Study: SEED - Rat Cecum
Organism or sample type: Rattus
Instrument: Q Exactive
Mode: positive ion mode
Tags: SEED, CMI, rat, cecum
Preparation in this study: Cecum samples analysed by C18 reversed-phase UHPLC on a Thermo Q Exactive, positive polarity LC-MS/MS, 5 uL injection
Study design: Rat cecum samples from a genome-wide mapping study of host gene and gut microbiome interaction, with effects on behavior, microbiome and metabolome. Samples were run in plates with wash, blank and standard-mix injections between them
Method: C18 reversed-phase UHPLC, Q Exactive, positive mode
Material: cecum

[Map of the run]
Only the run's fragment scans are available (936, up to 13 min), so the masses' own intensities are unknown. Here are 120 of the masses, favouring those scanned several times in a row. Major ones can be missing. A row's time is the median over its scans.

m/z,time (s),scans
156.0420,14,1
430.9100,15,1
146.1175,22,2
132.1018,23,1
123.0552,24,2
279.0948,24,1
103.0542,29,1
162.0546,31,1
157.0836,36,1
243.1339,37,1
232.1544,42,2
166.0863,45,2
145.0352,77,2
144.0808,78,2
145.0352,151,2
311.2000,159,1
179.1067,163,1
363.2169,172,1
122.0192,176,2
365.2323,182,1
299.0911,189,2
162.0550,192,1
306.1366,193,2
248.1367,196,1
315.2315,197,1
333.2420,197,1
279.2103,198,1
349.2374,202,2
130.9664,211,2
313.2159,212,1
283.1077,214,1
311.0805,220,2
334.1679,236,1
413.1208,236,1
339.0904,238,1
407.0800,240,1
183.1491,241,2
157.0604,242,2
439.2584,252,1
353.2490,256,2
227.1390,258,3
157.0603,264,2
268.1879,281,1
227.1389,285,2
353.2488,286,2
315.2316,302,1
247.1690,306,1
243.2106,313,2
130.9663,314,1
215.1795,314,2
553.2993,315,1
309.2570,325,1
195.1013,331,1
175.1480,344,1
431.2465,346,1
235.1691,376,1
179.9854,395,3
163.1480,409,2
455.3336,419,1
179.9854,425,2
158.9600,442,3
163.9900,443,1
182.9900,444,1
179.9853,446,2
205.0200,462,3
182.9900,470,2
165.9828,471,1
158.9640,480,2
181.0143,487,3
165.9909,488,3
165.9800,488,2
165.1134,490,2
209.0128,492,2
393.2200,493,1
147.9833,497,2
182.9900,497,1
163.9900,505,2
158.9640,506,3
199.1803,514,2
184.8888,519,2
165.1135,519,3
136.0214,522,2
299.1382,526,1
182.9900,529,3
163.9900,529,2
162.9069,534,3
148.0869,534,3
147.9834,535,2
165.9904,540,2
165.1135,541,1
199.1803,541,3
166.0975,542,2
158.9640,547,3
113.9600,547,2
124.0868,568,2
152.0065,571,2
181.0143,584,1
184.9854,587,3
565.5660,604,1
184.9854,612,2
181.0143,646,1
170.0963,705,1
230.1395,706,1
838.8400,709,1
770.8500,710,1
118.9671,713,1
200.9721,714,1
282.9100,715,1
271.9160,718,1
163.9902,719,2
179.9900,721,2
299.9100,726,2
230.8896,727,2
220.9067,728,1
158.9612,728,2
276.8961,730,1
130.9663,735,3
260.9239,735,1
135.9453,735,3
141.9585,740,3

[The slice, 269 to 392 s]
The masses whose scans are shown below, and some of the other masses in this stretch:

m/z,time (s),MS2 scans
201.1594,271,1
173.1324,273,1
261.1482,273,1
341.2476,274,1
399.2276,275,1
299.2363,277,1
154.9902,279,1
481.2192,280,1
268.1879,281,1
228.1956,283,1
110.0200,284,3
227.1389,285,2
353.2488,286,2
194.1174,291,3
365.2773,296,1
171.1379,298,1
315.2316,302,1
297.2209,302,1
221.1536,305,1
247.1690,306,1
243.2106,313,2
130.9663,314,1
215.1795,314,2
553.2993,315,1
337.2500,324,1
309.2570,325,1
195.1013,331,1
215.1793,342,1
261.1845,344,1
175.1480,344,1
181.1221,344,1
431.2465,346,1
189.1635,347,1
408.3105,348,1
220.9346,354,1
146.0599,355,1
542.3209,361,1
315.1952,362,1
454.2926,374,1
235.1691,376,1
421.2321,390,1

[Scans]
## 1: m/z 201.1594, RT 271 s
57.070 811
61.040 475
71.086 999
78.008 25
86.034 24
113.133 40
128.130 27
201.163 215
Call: Ion C10H21N2O2+, likely [M+H]+ of C10H20N2O2; structure open. Estimated probability 0.89.
Annotated peaks: 57.070: C4H9+ | 71.086: C5H11+

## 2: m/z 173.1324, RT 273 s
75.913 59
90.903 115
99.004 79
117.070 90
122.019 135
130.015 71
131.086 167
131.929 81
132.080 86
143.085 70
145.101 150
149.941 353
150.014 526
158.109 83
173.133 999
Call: Composition C13H17+; not identified further.

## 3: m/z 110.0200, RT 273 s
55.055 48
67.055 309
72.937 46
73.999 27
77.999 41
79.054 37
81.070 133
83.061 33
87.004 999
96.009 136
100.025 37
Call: Likely inorganic or metal-containing ion. This scan alone may not settle the call. Estimated probability 0.90.

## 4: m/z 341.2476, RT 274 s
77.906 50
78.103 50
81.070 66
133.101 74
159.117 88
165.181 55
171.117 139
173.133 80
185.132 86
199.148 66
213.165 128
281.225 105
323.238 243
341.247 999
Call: Composition C23H33O2+; not identified further. Estimated probability 0.99.
Annotated peaks: 81.070: C6H9+ | 133.101: C10H13+ | 159.117: C12H15+ | 171.117: C13H15+ | 173.133: C13H17+ | 185.132: C14H17+ | 199.148: C15H19+ | 213.165: C16H21+ | 341.247: precursor

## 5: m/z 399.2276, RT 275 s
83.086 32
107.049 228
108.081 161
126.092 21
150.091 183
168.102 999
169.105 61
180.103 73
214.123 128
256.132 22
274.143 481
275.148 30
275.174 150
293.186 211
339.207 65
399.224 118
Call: Ion C23H31N2O4+, likely [M+H]+ of C23H30N2O4; structure open. Estimated probability 0.84.
Annotated peaks: 107.049: C7H7O+ | 108.081: C7H10N+ | 150.091: C9H12NO+ | 168.102: C9H14NO2+ | 180.103: C10H14NO2+ | 214.123: C14H16NO+ | 274.143: C16H20NO3+ | 293.186: C16H25N2O3+ | 339.207: C21H27N2O2+ (C2H4O2 lost) | 399.224: precursor

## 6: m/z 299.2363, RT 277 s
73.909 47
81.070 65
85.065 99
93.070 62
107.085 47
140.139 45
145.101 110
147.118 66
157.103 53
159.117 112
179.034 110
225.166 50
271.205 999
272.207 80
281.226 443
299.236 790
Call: Composition C21H31O+; not identified further. This scan alone may not settle the call. Estimated probability 0.96.
Annotated peaks: 81.070: C6H9+ | 85.065: C5H9O+ | 93.070: C7H9+ | 107.085: C8H11+ | 145.101: C11H13+ | 159.117: C12H15+ | 271.205: C19H27O+ (C2H4 lost) | 281.226: C21H29+ (H2O lost) | 299.236: precursor

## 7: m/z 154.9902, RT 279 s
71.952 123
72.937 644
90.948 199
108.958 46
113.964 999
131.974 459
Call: Likely inorganic or metal-containing ion. Estimated probability 0.80.

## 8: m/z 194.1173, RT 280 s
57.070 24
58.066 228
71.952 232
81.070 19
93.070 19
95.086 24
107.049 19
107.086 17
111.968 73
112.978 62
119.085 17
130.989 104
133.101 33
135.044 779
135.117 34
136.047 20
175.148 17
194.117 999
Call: Ion C11H16NO2+, likely [M]+ of C11H16NO2; structure open. Estimated probability 0.80.
Annotated peaks: 58.066: C3H8N+ | 133.101: C10H13+ (CH3NO2 lost) | 135.044: C8H7O2+ (C3H9N lost) | 135.117: C10H15+ (CHNO2 lost) | 194.117: precursor
Possible structures for C11H16NO2 [M]+ (probability): 48% (4-carboxyphenyl)methyl-trimethylazanium, C[N+](C)(C)Cc1ccc(C(=O)O)cc1 | 3% (3-carboxyphenyl)methyl-trimethylazanium, C[N+](C)(C)Cc1cccc(C(=O)O)c1 | 49% none of these

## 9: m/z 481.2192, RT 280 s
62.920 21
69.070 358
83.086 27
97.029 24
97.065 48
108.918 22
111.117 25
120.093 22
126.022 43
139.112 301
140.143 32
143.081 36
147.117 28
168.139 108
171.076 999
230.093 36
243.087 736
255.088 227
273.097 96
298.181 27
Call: Small ions: 171.076 C7H11N2O3+, 139.112 C9H15O+, 69.070 C5H9+.

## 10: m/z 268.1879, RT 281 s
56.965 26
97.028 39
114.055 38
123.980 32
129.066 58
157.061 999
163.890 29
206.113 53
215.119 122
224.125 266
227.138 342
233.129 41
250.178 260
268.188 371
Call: Losses from the precursor: H2O to 250.178.

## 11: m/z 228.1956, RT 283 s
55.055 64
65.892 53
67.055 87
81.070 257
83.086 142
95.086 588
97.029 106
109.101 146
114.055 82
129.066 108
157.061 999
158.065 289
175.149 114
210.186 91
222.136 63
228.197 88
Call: Composition C13H26NO2+; not identified further.

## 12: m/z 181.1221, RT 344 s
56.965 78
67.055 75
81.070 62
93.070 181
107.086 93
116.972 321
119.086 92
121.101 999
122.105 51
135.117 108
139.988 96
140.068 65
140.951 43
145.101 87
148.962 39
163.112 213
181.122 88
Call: Composition C11H17O2+; not identified further. Estimated probability 1.00.
Annotated peaks: 67.055: C5H7+ | 81.070: C6H9+ | 93.070: C7H9+ (C4H8O2 lost) | 107.086: C8H11+ (C3H6O2 lost) | 119.086: C9H11+ (C2H6O2 lost) | 121.101: C9H13+ (C2H4O2 lost) | 135.117: C10H15+ (CH2O2 lost) | 145.101: C11H13+ (2 H2O lost) | 163.112: C11H15O+ (H2O lost) | 181.122: precursor

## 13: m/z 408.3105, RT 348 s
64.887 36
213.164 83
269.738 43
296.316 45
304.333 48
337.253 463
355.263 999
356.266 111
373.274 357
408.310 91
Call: Composition C24H42NO4+; not identified further. Estimated probability 1.00.
Annotated peaks: 213.164: C16H21+ | 337.253: C24H33O+ | 355.263: C24H35O2+ (2 H2O + NH3 lost) | 373.274: C24H37O3+ (H2O + NH3 lost) | 408.310: precursor

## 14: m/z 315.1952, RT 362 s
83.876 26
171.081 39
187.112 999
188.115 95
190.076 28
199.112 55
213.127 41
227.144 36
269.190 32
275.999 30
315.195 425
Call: [M+H]+ of 1,4a-dimethyl-9-oxo-7-propan-2-yl-3,4,10,10a-tetrahydro-2H-phenanthrene-1-carboxylic acid (C20H26O3); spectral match. c1(C(C)C)ccc2c(c1)C(=O)CC1C(C)(C(=O)O)CCCC21C.
Annotated peaks: 171.081: C12H11O+ | 187.112: C13H15O+ | 199.112: C14H15O+ | 213.127: C15H17O+ | 269.190: C19H25O+ (CH2O2 lost) | 315.195: precursor

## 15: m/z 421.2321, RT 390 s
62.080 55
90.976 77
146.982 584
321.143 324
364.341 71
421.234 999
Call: Tri(butoxyethyl)phosphate, CCCCOCCOP(=O)(OCCOCCCC)OCCOCCCC or a close isomer (C18H39O7P, [M+Na]+). Estimated probability 0.91. Likely class: Organic phosphoric acids and derivatives.
Annotated peaks: 146.982: C2H5NaO4P+ | 321.143: C12H27NaO6P+ | 421.234: precursor
Possible structures for C18H39O7P [M+Na]+ (probability): 57% Tri(butoxyethyl)phosphate, CCCCOCCOP(=O)(OCCOCCCC)OCCOCCCC | 4% 2-[2-(2-dodecoxyethoxy)ethoxy]ethyl dihydrogen phosphate, CCCCCCCCCCCCOCCOCCOCCOP(=O)(O)O | 39% none of these

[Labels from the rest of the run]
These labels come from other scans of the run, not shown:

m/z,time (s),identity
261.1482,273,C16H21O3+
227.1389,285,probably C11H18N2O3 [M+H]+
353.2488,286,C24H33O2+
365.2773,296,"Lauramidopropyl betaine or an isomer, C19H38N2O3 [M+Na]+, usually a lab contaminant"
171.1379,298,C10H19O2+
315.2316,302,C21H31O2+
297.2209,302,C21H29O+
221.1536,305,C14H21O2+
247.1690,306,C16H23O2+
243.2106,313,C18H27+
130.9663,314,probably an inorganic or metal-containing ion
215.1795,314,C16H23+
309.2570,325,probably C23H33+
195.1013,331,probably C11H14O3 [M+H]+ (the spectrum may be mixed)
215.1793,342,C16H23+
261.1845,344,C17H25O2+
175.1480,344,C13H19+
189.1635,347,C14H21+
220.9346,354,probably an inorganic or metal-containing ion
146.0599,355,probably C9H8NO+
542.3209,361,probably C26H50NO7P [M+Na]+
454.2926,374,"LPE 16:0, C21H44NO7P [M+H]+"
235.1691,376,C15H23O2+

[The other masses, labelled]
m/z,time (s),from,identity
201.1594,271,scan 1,probably C10H20N2O2 [M+H]+
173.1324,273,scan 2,probably C13H17+
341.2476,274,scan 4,C23H33O2+
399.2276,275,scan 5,probably C23H30N2O4 [M+H]+
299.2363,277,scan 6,probably C21H31O+
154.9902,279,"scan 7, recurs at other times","probably an inorganic or metal-containing ion (perhaps background, or a peak's tail)"
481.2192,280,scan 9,unlabelled
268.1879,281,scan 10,unlabelled
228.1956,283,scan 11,probably C13H26NO2+
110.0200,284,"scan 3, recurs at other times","probably an inorganic or metal-containing ion (perhaps background, or a peak's tail)"
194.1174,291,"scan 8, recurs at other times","probably C11H16NO2 [M]+ (perhaps background, or a peak's tail)"
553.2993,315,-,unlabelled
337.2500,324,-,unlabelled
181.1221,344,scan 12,C11H17O2+
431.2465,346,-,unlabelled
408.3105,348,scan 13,C24H42NO4+
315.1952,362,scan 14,"putatively 1,4a-dimethyl-9-oxo-7-propan-2-yl-3,4,10,10a-tetrahydro-2H-phenanthrene-1-carboxylic acid, C20H26O3 [M+H]+"
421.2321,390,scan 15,"Tri(butoxyethyl)phosphate or an isomer, C18H39O7P [M+Na]+, usually a lab contaminant"